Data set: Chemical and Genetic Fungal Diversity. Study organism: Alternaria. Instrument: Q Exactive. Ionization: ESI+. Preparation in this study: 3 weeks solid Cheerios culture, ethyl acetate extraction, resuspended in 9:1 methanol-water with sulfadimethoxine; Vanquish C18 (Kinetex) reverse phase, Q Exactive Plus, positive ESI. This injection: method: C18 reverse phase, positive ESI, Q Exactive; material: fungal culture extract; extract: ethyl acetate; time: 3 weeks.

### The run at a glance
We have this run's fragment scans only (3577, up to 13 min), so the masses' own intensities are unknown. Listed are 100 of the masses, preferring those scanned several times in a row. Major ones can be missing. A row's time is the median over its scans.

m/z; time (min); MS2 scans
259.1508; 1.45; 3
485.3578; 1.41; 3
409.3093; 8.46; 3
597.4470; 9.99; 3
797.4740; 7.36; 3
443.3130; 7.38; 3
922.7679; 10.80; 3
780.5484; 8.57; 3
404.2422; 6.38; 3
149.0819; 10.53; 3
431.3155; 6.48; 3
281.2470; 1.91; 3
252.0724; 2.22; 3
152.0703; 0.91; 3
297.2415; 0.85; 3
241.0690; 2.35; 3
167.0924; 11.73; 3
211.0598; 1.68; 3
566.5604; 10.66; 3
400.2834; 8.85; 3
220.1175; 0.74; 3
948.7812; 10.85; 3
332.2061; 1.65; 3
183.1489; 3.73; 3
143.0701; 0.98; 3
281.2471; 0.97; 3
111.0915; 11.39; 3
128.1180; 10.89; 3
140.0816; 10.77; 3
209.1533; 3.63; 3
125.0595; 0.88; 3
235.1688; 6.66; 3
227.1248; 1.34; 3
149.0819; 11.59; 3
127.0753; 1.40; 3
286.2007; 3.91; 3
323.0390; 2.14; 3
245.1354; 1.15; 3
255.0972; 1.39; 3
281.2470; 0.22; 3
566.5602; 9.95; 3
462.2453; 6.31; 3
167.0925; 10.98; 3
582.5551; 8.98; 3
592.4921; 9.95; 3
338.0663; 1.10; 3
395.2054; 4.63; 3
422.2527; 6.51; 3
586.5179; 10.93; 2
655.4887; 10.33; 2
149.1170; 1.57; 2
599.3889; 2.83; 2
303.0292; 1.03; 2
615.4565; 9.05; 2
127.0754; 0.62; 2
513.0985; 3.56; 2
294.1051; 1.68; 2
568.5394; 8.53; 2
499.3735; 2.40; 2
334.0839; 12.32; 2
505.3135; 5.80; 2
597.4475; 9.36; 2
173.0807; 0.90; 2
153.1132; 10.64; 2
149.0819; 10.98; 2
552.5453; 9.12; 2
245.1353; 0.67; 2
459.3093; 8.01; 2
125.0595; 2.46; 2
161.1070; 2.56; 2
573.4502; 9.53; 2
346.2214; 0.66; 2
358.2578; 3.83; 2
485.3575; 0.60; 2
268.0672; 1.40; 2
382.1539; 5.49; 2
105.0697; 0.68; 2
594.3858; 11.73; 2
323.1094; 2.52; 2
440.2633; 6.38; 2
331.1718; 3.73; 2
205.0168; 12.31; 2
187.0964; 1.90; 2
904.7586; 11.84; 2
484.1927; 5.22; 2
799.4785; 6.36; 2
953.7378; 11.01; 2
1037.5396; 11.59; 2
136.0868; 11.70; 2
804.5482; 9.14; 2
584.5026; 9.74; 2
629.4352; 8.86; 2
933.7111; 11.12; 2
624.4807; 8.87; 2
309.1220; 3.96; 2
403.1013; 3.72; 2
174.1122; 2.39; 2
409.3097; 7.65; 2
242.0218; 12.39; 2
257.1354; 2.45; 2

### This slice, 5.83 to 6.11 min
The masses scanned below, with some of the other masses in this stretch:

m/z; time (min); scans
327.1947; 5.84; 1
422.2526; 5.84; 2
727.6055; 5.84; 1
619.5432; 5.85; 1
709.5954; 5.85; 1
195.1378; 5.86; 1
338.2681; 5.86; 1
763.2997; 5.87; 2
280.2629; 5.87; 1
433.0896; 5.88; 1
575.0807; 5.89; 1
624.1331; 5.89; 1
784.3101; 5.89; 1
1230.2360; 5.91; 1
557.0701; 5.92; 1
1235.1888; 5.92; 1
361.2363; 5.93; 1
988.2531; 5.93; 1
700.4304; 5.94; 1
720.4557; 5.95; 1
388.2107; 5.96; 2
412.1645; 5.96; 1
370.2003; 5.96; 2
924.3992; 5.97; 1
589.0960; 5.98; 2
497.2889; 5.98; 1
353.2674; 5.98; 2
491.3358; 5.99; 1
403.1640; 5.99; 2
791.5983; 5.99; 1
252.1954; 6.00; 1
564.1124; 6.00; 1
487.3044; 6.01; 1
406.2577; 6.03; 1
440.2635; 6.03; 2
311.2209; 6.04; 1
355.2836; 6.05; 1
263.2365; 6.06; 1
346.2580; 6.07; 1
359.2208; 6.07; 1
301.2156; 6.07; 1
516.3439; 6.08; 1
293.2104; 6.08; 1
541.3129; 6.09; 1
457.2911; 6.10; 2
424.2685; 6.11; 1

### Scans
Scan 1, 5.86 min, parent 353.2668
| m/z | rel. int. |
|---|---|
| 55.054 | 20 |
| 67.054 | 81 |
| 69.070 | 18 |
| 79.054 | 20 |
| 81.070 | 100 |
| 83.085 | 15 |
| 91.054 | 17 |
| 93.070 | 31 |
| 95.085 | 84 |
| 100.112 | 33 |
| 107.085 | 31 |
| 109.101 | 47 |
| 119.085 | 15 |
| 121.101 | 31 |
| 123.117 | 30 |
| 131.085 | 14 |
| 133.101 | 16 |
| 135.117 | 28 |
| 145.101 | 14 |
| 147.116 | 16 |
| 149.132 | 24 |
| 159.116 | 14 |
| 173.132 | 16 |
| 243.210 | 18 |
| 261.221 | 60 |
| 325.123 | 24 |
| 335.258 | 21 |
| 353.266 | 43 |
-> [M+H]+ of MG 18:3, C21H36O4. (p = 0.92).
Annotated peaks:
- 55.054 = C4H7+
- 67.054 = C5H7+
- 69.070 = C5H9+
- 79.054 = C6H7+
- 81.070 = C6H9+
- 83.085 = C6H11+
- 91.054 = C7H7+
- 93.070 = C7H9+
- 95.085 = C7H11+
- 107.085 = C8H11+
- 109.101 = C8H13+
- 119.085 = C9H11+
- 121.101 = C9H13+
- 123.117 = C9H15+
- 131.085 = C10H11+
- 133.101 = C10H13+
- 135.117 = C10H15+
- 145.101 = C11H13+
- 147.116 = C11H15+
- 149.132 = C11H17+
- 159.116 = C12H15+
- 173.132 = C13H17+
- 243.210 = C18H27+
- 261.221 = C18H29O+ (loss of C3H8O3)
- 335.258 = C21H35O3+ (loss of H2O)
- 353.266 = precursor

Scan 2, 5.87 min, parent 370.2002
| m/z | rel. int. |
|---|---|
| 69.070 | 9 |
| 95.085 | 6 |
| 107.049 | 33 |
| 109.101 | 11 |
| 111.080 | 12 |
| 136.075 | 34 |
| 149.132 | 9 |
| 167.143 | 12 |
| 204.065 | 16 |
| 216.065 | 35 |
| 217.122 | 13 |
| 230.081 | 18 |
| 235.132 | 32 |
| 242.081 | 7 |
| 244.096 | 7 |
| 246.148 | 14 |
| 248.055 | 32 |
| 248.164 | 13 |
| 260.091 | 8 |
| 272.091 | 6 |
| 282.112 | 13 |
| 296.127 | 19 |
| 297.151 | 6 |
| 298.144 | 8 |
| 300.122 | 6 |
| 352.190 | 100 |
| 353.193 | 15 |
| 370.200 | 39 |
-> Ion formula C22H28NO4+; adduct and structure open. (p = 1.00).
Annotated peaks:
- 69.070 = C5H9+
- 95.085 = C7H11+
- 107.049 = C7H7O+
- 109.101 = C8H13+
- 111.080 = C7H11O+
- 136.075 = C8H10NO+
- 149.132 = C11H17+
- 167.143 = C11H19O+
- 204.065 = C11H10NO3+
- 216.065 = C12H10NO3+
- 217.122 = C14H17O2+
- 230.081 = C13H12NO3+
- 235.132 = C14H19O3+
- 242.081 = C14H12NO3+
- 244.096 = C14H14NO3+
- 246.148 = C15H20NO2+
- 248.164 = C15H22NO2+
- 260.091 = C14H14NO4+
- 272.091 = C15H14NO4+ (loss of C7H14)
- 282.112 = C17H16NO3+ (loss of C5H12O)
- 296.127 = C18H18NO3+ (loss of C4H10O)
- 298.144 = C18H20NO3+ (loss of C4H8O)
- 300.122 = C17H18NO4+ (loss of C5H10)
- 352.190 = C22H26NO3+ (loss of H2O)
- 370.200 = precursor

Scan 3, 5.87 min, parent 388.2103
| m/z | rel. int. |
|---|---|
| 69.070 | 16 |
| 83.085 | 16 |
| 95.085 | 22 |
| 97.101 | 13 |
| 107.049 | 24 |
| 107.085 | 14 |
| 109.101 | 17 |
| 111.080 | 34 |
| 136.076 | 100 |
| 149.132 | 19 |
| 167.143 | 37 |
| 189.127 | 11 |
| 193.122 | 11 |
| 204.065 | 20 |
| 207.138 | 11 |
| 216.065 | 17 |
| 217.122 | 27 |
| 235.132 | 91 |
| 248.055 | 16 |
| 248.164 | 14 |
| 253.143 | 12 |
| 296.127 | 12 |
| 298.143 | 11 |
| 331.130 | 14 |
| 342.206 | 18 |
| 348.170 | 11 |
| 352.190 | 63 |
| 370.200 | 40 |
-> Ion formula C22H30NO5+; adduct and structure open. (p = 1.00).
Annotated peaks:
- 69.070 = C5H9+
- 83.085 = C6H11+
- 95.085 = C7H11+
- 97.101 = C7H13+
- 107.049 = C7H7O+
- 107.085 = C8H11+
- 109.101 = C8H13+
- 111.080 = C7H11O+
- 136.076 = C8H10NO+
- 149.132 = C11H17+
- 167.143 = C11H19O+
- 189.127 = C13H17O+
- 193.122 = C12H17O2+
- 204.065 = C11H10NO3+
- 207.138 = C13H19O2+
- 216.065 = C12H10NO3+
- 217.122 = C14H17O2+
- 235.132 = C14H19O3+
- 248.055 = C12H10NO5+
- 248.164 = C15H22NO2+
- 253.143 = C14H21O4+
- 298.143 = C18H20NO3+ (loss of C4H10O2)
- 342.206 = C21H28NO3+ (loss of CH2O2)
- 352.190 = C22H26NO3+ (loss of 2 H2O)
- 370.200 = C22H28NO4+ (loss of H2O)

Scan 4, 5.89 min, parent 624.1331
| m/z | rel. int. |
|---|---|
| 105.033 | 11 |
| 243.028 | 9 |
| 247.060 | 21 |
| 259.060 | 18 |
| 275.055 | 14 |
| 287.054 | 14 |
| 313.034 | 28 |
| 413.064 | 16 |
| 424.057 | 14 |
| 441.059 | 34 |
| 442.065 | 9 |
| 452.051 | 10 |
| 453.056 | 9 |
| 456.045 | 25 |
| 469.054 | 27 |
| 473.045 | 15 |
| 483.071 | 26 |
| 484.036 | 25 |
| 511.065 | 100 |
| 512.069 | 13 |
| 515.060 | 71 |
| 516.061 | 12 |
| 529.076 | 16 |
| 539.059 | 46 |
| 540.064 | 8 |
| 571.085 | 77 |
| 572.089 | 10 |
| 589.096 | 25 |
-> Likely Xanthoepocin 130120, COC12OC1(C13OC1(OC)C(=O)c1cc4cc(C)oc(=O)c4c(O)c1C3O)C(O)c1c(cc3cc(C)oc(=O)c3c1O)C2=O or a close isomer (C30H22O14, [M+NH4]+). (p = 0.85). Class: Naphthopyrans.
Chance of each structure for C30H22O14 [M+NH4]+:
- Xanthoepocin 130120, COC12OC1(C13OC1(OC)C(=O)c1cc4cc(C)oc(=O)c4c(O)c1C3O)C(O)c1c(cc3cc(C)oc(=O)c3c1O)C2=O: 0.37
- not listed: 0.63
Annotated peaks:
- 105.033 = C7H5O+
- 243.028 = C13H7O5+
- 247.060 = C13H11O5+
- 259.060 = C14H11O5+
- 275.055 = C14H11O6+
- 287.054 = C15H11O6+
- 313.034 = C16H9O7+
- 413.064 = C24H13O7+
- 441.059 = C25H13O8+
- 483.071 = C27H15O9+
- 511.065 = C28H15O10+
- 515.060 = C27H15O11+
- 529.076 = C28H17O11+
- 539.059 = C29H15O11+
- 571.085 = C30H19O12+ (loss of 2 H2O + NH3)
- 589.096 = C30H21O13+ (loss of H2O + NH3)

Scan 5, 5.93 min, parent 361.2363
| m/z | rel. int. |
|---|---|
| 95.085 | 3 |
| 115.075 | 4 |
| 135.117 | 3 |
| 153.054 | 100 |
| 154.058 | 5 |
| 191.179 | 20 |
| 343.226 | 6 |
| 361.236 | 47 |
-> Likely formula C22H32O4 ([M+H]+, ion C22H33O4+). (p = 0.93).
Annotated peaks:
- 153.054 = C8H9O3+
- 191.179 = C14H23+
- 343.226 = C22H31O3+ (loss of H2O)
- 361.236 = precursor

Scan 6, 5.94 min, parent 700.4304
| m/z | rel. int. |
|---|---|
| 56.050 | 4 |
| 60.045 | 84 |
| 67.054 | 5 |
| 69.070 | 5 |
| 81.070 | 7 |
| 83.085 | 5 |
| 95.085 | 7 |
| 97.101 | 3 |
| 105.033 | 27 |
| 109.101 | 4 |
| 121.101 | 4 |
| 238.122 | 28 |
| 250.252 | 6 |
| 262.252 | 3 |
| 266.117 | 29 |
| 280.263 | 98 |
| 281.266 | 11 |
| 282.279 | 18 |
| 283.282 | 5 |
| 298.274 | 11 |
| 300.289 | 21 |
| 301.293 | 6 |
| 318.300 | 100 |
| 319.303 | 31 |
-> Small ions: 95.085 C7H11+, 81.070 C6H9+, 60.045 C2H6NO+. Tentative formulas, best first: C42H58N3O6+ 0.14. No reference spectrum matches.

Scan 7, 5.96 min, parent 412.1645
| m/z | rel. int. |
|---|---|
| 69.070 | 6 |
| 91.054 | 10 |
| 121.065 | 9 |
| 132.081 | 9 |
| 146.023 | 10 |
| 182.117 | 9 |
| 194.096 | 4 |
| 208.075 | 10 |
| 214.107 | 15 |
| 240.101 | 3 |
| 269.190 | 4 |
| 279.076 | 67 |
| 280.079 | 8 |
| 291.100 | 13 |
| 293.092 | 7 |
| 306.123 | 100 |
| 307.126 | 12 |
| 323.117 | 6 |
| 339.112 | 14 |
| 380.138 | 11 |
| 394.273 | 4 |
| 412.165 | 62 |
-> Ion formula probably C25H22N3O3+. (p = 0.57).
Annotated peaks:
- 69.070 = C5H9+
- 91.054 = C7H7+
- 121.065 = C8H9O+
- 132.081 = C9H10N+
- 194.096 = C14H12N+
- 208.075 = C14H10NO+
- 279.076 = C16H11N2O3+
- 291.100 = C17H13N3O2+•
- 293.092 = C17H13N2O3+
- 306.123 = C18H16N3O2+
- 323.117 = C22H15N2O+ (loss of C3H7NO2)
- 339.112 = C22H15N2O2+ (loss of C3H7NO)
- 380.138 = C24H18N3O2+ (loss of CH4O)
- 412.165 = precursor

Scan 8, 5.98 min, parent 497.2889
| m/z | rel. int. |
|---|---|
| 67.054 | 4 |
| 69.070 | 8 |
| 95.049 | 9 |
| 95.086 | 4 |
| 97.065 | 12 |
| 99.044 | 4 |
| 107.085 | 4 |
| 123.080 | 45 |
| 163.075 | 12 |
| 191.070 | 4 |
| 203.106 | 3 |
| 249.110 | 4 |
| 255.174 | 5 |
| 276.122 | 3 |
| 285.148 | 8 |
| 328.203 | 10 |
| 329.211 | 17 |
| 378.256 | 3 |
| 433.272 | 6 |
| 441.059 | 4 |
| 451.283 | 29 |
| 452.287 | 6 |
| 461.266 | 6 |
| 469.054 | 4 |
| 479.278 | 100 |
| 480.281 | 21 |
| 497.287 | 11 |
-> Ion formula C30H41O6+; adduct and structure open. (p = 1.00).
Annotated peaks:
- 67.054 = C5H7+
- 69.070 = C5H9+
- 95.049 = C6H7O+
- 95.086 = C7H11+
- 97.065 = C6H9O+
- 107.085 = C8H11+
- 123.080 = C8H11O+
- 163.075 = C10H11O2+
- 255.174 = C18H23O+
- 285.148 = C18H21O3+
- 328.203 = C21H28O3+•
- 329.211 = C21H29O3+
- 433.272 = C29H37O3+ (loss of CH2O2 + H2O)
- 451.283 = C29H39O4+ (loss of CH2O2)
- 479.278 = C30H39O5+ (loss of H2O)
- 497.287 = precursor

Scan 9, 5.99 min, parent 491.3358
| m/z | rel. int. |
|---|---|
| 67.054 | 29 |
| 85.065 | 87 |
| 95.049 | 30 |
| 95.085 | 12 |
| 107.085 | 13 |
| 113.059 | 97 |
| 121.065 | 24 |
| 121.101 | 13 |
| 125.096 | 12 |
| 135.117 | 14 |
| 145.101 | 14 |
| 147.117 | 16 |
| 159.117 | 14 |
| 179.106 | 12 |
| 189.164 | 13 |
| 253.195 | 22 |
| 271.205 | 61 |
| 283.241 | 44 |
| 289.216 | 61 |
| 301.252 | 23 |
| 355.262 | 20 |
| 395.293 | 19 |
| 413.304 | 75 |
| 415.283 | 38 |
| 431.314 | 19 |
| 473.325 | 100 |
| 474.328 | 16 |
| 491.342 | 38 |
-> Ion formula C29H47O6+; adduct and structure open. (p = 1.00).
Annotated peaks:
- 67.054 = C5H7+
- 85.065 = C5H9O+
- 95.049 = C6H7O+
- 95.085 = C7H11+
- 107.085 = C8H11+
- 113.059 = C6H9O2+
- 121.065 = C8H9O+
- 121.101 = C9H13+
- 125.096 = C8H13O+
- 135.117 = C10H15+
- 145.101 = C11H13+
- 147.117 = C11H15+
- 159.117 = C12H15+
- 179.106 = C11H15O2+
- 189.164 = C14H21+
- 253.195 = C19H25+
- 271.205 = C19H27O+
- 283.241 = C21H31+
- 289.216 = C19H29O2+
- 301.252 = C21H33O+
- 355.262 = C24H35O2+
- 395.293 = C27H39O2+
- 413.304 = C27H41O3+ (loss of C2H6O3)
- 415.283 = C26H39O4+ (loss of C3H8O2)
- 431.314 = C27H43O4+ (loss of C2H4O2)
- 473.325 = C29H45O5+ (loss of H2O)

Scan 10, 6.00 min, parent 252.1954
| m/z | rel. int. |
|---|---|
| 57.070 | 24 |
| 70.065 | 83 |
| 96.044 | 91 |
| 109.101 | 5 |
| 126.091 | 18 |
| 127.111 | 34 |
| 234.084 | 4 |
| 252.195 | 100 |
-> Ion formula C15H26NO2+; adduct and structure open. (p = 1.00).
Annotated peaks:
- 57.070 = C4H9+
- 70.065 = C4H8N+
- 96.044 = C5H6NO+
- 109.101 = C8H13+
- 126.091 = C7H12NO+
- 127.111 = C8H15O+
- 252.195 = precursor

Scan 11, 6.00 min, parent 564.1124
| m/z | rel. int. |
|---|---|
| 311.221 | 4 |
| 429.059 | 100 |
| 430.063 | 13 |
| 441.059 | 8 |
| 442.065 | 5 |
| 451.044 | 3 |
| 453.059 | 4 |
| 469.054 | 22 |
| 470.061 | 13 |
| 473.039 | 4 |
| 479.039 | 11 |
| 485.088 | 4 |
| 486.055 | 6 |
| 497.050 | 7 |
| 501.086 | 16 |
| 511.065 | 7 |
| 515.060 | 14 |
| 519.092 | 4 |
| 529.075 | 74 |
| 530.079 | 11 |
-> Likely formula C28H18O12 ([M+NH4]+, ion C28H22NO12+). (p = 0.98).
Annotated peaks:
- 429.059 = C24H13O8+
- 441.059 = C25H13O8+
- 470.061 = C26H14O9+•
- 511.065 = C28H15O10+ (loss of 2 H2O + NH3)
- 515.060 = C27H15O11+
- 529.075 = C28H17O11+ (loss of H2O + NH3)

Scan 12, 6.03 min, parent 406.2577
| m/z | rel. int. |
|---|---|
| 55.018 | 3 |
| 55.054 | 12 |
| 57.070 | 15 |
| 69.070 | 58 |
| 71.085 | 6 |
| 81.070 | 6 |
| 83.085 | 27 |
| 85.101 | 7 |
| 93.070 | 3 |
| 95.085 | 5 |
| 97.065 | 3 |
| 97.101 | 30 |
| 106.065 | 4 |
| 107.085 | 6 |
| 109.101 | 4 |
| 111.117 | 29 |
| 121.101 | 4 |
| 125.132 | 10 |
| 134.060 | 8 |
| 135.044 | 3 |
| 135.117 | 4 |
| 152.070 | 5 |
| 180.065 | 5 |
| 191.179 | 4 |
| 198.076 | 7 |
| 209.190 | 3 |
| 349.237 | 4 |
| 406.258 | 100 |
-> Ion formula C23H36NO5+; adduct and structure open. (p = 0.99).
Annotated peaks:
- 55.018 = C3H3O+
- 55.054 = C4H7+
- 57.070 = C4H9+
- 69.070 = C5H9+
- 71.085 = C5H11+
- 81.070 = C6H9+
- 83.085 = C6H11+
- 85.101 = C6H13+
- 93.070 = C7H9+
- 95.085 = C7H11+
- 97.065 = C6H9O+
- 97.101 = C7H13+
- 106.065 = C7H8N+
- 107.085 = C8H11+
- 109.101 = C8H13+
- 111.117 = C8H15+
- 121.101 = C9H13+
- 125.132 = C9H17+
- 134.060 = C8H8NO+
- 135.044 = C8H7O2+
- 135.117 = C10H15+
- 152.070 = C8H10NO2+
- 180.065 = C9H10NO3+
- 191.179 = C14H23+
- 198.076 = C9H12NO4+
- 209.190 = C14H25O+
- 349.237 = C21H33O4+ (loss of C2H3NO)
- 406.258 = precursor

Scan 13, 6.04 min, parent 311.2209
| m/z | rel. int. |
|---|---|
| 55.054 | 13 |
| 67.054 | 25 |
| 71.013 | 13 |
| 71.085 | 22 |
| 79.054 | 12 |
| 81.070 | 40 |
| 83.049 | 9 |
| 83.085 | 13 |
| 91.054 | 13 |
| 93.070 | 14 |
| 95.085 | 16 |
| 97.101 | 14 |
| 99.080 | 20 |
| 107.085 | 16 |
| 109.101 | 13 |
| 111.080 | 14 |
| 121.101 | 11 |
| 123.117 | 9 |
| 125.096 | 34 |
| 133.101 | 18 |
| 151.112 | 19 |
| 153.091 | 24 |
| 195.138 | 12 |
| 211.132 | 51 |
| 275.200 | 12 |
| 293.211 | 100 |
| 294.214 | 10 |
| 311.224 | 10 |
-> Ion formula C18H31O4+; adduct and structure open. (p = 1.00).
Annotated peaks:
- 55.054 = C4H7+
- 67.054 = C5H7+
- 71.013 = C3H3O2+
- 71.085 = C5H11+
- 79.054 = C6H7+
- 81.070 = C6H9+
- 83.049 = C5H7O+
- 83.085 = C6H11+
- 91.054 = C7H7+
- 93.070 = C7H9+
- 95.085 = C7H11+
- 97.101 = C7H13+
- 99.080 = C6H11O+
- 107.085 = C8H11+
- 109.101 = C8H13+
- 111.080 = C7H11O+
- 121.101 = C9H13+
- 123.117 = C9H15+
- 125.096 = C8H13O+
- 133.101 = C10H13+
- 151.112 = C10H15O+
- 153.091 = C9H13O2+
- 195.138 = C12H19O2+
- 211.132 = C12H19O3+
- 275.200 = C18H27O2+ (loss of 2 H2O)
- 293.211 = C18H29O3+ (loss of H2O)
- 311.224 = precursor

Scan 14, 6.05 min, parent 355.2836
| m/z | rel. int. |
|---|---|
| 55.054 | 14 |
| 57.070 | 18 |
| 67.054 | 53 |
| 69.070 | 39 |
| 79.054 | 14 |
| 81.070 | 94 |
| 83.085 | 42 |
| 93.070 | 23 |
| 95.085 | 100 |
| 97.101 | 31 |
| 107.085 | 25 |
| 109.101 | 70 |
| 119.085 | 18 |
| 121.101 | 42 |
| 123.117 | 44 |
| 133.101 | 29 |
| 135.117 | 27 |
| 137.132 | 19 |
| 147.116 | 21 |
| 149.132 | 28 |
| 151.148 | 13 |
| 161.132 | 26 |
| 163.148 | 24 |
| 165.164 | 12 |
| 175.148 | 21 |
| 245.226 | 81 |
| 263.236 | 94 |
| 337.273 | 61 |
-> Ion formula C21H39O4+; adduct and structure open. (p = 1.00).
Annotated peaks:
- 55.054 = C4H7+
- 57.070 = C4H9+
- 67.054 = C5H7+
- 69.070 = C5H9+
- 79.054 = C6H7+
- 81.070 = C6H9+
- 83.085 = C6H11+
- 93.070 = C7H9+
- 95.085 = C7H11+
- 97.101 = C7H13+
- 107.085 = C8H11+
- 109.101 = C8H13+
- 119.085 = C9H11+
- 121.101 = C9H13+
- 123.117 = C9H15+
- 133.101 = C10H13+
- 135.117 = C10H15+
- 137.132 = C10H17+
- 147.116 = C11H15+
- 149.132 = C11H17+
- 151.148 = C11H19+
- 161.132 = C12H17+
- 163.148 = C12H19+
- 165.164 = C12H21+
- 175.148 = C13H19+
- 245.226 = C18H29+
- 263.236 = C18H31O+ (loss of C3H8O3)
- 337.273 = C21H37O3+ (loss of H2O)

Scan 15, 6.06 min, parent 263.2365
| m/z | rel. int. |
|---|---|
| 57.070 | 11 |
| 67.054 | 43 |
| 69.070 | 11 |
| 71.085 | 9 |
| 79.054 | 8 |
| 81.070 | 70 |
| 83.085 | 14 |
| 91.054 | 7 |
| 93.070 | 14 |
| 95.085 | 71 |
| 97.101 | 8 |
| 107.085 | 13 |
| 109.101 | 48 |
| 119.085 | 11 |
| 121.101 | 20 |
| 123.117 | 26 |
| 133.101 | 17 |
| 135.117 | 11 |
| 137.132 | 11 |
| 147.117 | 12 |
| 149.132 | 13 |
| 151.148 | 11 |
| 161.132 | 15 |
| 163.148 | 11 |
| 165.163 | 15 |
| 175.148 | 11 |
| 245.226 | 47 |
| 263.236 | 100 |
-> Ion formula C18H31O+; adduct and structure open. (p = 1.00). Class: Fatty Acyls.
Annotated peaks:
- 57.070 = C4H9+
- 67.054 = C5H7+
- 69.070 = C5H9+
- 71.085 = C5H11+
- 79.054 = C6H7+
- 81.070 = C6H9+
- 83.085 = C6H11+
- 91.054 = C7H7+
- 93.070 = C7H9+
- 95.085 = C7H11+
- 97.101 = C7H13+
- 107.085 = C8H11+
- 109.101 = C8H13+
- 119.085 = C9H11+
- 121.101 = C9H13+
- 123.117 = C9H15+
- 133.101 = C10H13+
- 135.117 = C10H15+
- 137.132 = C10H17+
- 147.117 = C11H15+
- 149.132 = C11H17+
- 151.148 = C11H19+
- 161.132 = C12H17+
- 163.148 = C12H19+
- 165.163 = C12H21+ (loss of C6H10O)
- 175.148 = C13H19+ (loss of C5H12O)
- 245.226 = C18H29+ (loss of H2O)
- 263.236 = precursor

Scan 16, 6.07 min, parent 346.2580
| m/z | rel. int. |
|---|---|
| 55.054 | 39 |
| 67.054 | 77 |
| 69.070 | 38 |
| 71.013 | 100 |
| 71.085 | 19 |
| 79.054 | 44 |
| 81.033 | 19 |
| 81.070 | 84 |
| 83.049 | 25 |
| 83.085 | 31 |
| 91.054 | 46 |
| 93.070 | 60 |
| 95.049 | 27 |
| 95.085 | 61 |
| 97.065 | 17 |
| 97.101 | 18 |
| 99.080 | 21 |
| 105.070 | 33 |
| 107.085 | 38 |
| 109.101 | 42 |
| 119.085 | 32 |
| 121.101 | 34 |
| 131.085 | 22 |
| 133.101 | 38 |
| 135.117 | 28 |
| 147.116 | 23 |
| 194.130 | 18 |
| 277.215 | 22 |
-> Ion formula C18H36NO5+; adduct and structure open. (p = 1.00).
Annotated peaks:
- 55.054 = C4H7+
- 67.054 = C5H7+
- 69.070 = C5H9+
- 71.013 = C3H3O2+
- 71.085 = C5H11+
- 79.054 = C6H7+
- 81.033 = C5H5O+
- 81.070 = C6H9+
- 83.049 = C5H7O+
- 83.085 = C6H11+
- 91.054 = C7H7+
- 93.070 = C7H9+
- 95.049 = C6H7O+
- 95.085 = C7H11+
- 97.065 = C6H9O+
- 97.101 = C7H13+
- 99.080 = C6H11O+
- 105.070 = C8H9+
- 107.085 = C8H11+
- 109.101 = C8H13+
- 119.085 = C9H11+
- 121.101 = C9H13+
- 131.085 = C10H11+
- 133.101 = C10H13+
- 135.117 = C10H15+
- 147.116 = C11H15+

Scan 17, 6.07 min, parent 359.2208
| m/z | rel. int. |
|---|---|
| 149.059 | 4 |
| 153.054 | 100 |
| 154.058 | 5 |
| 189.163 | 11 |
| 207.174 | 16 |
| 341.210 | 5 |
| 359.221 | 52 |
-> Ion formula C22H31O4+; adduct and structure open. (p = 1.00). Class: Prenol lipids.
Annotated peaks:
- 149.059 = C9H9O2+
- 153.054 = C8H9O3+
- 189.163 = C14H21+
- 207.174 = C14H23O+
- 341.210 = C22H29O3+ (loss of H2O)
- 359.221 = precursor

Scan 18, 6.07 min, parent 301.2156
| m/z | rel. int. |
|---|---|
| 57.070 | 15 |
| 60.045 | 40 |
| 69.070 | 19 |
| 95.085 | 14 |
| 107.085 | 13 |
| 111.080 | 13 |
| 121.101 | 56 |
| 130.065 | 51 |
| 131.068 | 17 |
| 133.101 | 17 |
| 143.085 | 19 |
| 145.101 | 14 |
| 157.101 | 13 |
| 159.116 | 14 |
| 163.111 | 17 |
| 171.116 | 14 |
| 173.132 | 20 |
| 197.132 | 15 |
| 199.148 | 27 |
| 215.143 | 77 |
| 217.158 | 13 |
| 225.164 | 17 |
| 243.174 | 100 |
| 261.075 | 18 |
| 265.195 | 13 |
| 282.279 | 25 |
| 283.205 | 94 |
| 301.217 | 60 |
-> Likely formula C20H28O2 ([M+H]+, ion C20H29O2+). (p = 0.76).
Chance of each structure for C20H28O2 [M+H]+:
- 11-cis-3-hydroxyretinal, CC(C=CC=C(C)C=CC1=C(C)CC(O)CC1(C)C)=CC=O: 0.09
- CC(C)(O)c1ccc2c(c1)CCC1C(C)(C)C(=O)CCC21C: 0.03
- not listed: 0.88
Annotated peaks:
- 57.070 = C4H9+
- 69.070 = C5H9+
- 95.085 = C7H11+
- 107.085 = C8H11+
- 111.080 = C7H11O+
- 121.101 = C9H13+
- 133.101 = C10H13+
- 143.085 = C11H11+
- 145.101 = C11H13+
- 157.101 = C12H13+
- 159.116 = C12H15+
- 163.111 = C11H15O+
- 171.116 = C13H15+
- 173.132 = C13H17+
- 197.132 = C15H17+
- 199.148 = C15H19+
- 215.143 = C15H19O+ (loss of C5H10O)
- 217.158 = C15H21O+ (loss of C5H8O)
- 225.164 = C17H21+ (loss of C3H8O2)
- 243.174 = C17H23O+ (loss of C3H6O)
- 265.195 = C20H25+ (loss of 2 H2O)
- 283.205 = C20H27O+ (loss of H2O)
- 301.217 = precursor

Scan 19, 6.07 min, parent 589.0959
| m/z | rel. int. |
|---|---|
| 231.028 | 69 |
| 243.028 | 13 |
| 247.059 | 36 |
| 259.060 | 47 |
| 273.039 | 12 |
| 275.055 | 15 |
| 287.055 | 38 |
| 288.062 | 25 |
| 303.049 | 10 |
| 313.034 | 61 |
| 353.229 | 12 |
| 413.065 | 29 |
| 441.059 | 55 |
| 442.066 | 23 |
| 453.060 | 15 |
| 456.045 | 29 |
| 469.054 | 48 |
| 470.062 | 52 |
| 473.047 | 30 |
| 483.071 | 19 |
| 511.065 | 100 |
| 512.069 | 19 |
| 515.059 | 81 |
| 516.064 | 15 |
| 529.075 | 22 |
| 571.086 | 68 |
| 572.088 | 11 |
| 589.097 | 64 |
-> Elutes with scan 4, and together they fit one molecule, C30H22O14, as [M+NH4]+ there and [M+H-H2O]+ here. That would make the ion C30H21O13+.
Annotated peaks:
- 231.028 = C12H7O5+
- 243.028 = C13H7O5+
- 247.059 = C13H11O5+
- 259.060 = C14H11O5+
- 273.039 = C14H9O6+
- 275.055 = C14H11O6+
- 287.055 = C15H11O6+
- 288.062 = C15H12O6+•
- 303.049 = C15H11O7+
- 313.034 = C16H9O7+
- 413.065 = C24H13O7+
- 441.059 = C25H13O8+
- 442.066 = C25H14O8+•
- 470.062 = C26H14O9+•
- 483.071 = C27H15O9+
- 511.065 = C28H15O10+ (loss of C2H6O3)
- 515.059 = C27H15O11+ (loss of C3H6O2)
- 529.075 = C28H17O11+ (loss of C2H4O2)
- 571.086 = C30H19O12+ (loss of H2O)
- 589.097 = precursor

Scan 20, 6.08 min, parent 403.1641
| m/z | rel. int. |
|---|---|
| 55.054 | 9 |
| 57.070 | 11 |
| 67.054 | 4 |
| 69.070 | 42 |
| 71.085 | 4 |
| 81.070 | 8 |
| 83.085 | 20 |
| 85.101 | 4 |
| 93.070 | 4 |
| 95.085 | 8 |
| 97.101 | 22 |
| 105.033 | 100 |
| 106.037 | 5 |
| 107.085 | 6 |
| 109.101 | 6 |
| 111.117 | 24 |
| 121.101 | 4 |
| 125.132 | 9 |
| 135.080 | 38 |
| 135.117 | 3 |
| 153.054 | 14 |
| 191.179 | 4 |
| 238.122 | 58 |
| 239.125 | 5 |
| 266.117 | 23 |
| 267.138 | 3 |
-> Likely formula C24H22N2O4 ([M+H]+, ion C24H23N2O4+). (p = 0.91).
Annotated peaks:
- 55.054 = C4H7+
- 57.070 = C4H9+
- 67.054 = C5H7+
- 69.070 = C5H9+
- 71.085 = C5H11+
- 81.070 = C6H9+
- 83.085 = C6H11+
- 85.101 = C6H13+
- 95.085 = C7H11+
- 97.101 = C7H13+
- 105.033 = C7H5O+
- 107.085 = C8H11+
- 109.101 = C8H13+
- 111.117 = C8H15+
- 135.080 = C9H11O+
- 153.054 = C8H9O3+
- 238.122 = C16H16NO+
- 266.117 = C17H16NO2+

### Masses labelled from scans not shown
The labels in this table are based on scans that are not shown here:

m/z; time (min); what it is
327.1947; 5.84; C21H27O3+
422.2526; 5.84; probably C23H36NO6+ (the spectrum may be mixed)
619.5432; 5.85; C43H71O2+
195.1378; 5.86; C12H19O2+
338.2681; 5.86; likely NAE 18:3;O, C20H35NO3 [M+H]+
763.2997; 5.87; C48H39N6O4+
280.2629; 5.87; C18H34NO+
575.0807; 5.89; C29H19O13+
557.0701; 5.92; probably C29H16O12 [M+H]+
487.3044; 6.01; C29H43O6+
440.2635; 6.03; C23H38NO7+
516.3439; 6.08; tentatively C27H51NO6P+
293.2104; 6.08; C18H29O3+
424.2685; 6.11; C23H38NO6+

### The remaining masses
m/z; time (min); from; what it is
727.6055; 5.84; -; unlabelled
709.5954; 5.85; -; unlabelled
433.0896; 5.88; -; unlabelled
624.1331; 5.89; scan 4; likely Xanthoepocin 130120 or an isomer, C30H22O14 [M+NH4]+
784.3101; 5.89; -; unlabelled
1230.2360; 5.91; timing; probably [2M+NH4]+ of the molecule that gives 624.1331 (likely Xanthoepocin 130120 or an isomer)
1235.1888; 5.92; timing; probably [2M+Na]+ of the molecule that gives 624.1331 (likely Xanthoepocin 130120 or an isomer)
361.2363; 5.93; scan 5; probably C22H32O4 [M+H]+
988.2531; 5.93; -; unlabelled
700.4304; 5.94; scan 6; unlabelled
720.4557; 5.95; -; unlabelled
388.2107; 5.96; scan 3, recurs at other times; C22H30NO5+ (perhaps background, or a peak's tail)
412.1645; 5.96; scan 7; tentatively C25H22N3O3+
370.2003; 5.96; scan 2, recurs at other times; C22H28NO4+ (perhaps background, or a peak's tail)
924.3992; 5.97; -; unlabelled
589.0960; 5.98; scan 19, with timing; probably [M+H-H2O]+ of the molecule that gives 624.1331 (likely Xanthoepocin 130120 or an isomer)
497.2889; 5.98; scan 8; C30H41O6+
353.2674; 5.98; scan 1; MG 18:3, C21H36O4 [M+H]+
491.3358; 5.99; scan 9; C29H47O6+
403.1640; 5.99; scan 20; probably C24H22N2O4 [M+H]+
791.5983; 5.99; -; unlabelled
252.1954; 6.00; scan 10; C15H26NO2+
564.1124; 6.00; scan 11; probably C28H18O12 [M+NH4]+
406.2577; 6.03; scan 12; C23H36NO5+
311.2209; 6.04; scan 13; C18H31O4+
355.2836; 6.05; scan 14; C21H39O4+
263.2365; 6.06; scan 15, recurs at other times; C18H31O+ (perhaps background, or a peak's tail)
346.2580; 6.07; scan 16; C18H36NO5+
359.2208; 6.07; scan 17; C22H31O4+
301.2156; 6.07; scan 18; probably C20H28O2 [M+H]+
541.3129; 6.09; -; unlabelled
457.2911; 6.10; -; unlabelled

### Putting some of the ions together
- At 5.89 min, 4 masses probably come from one molecule, likely Xanthoepocin 130120 or an isomer (C30H22O14): 624.1331 [M+NH4]+, 589.0960 [M+H-H2O]+, 1235.1888 [2M+Na]+ and 1230.2360 [2M+NH4]+.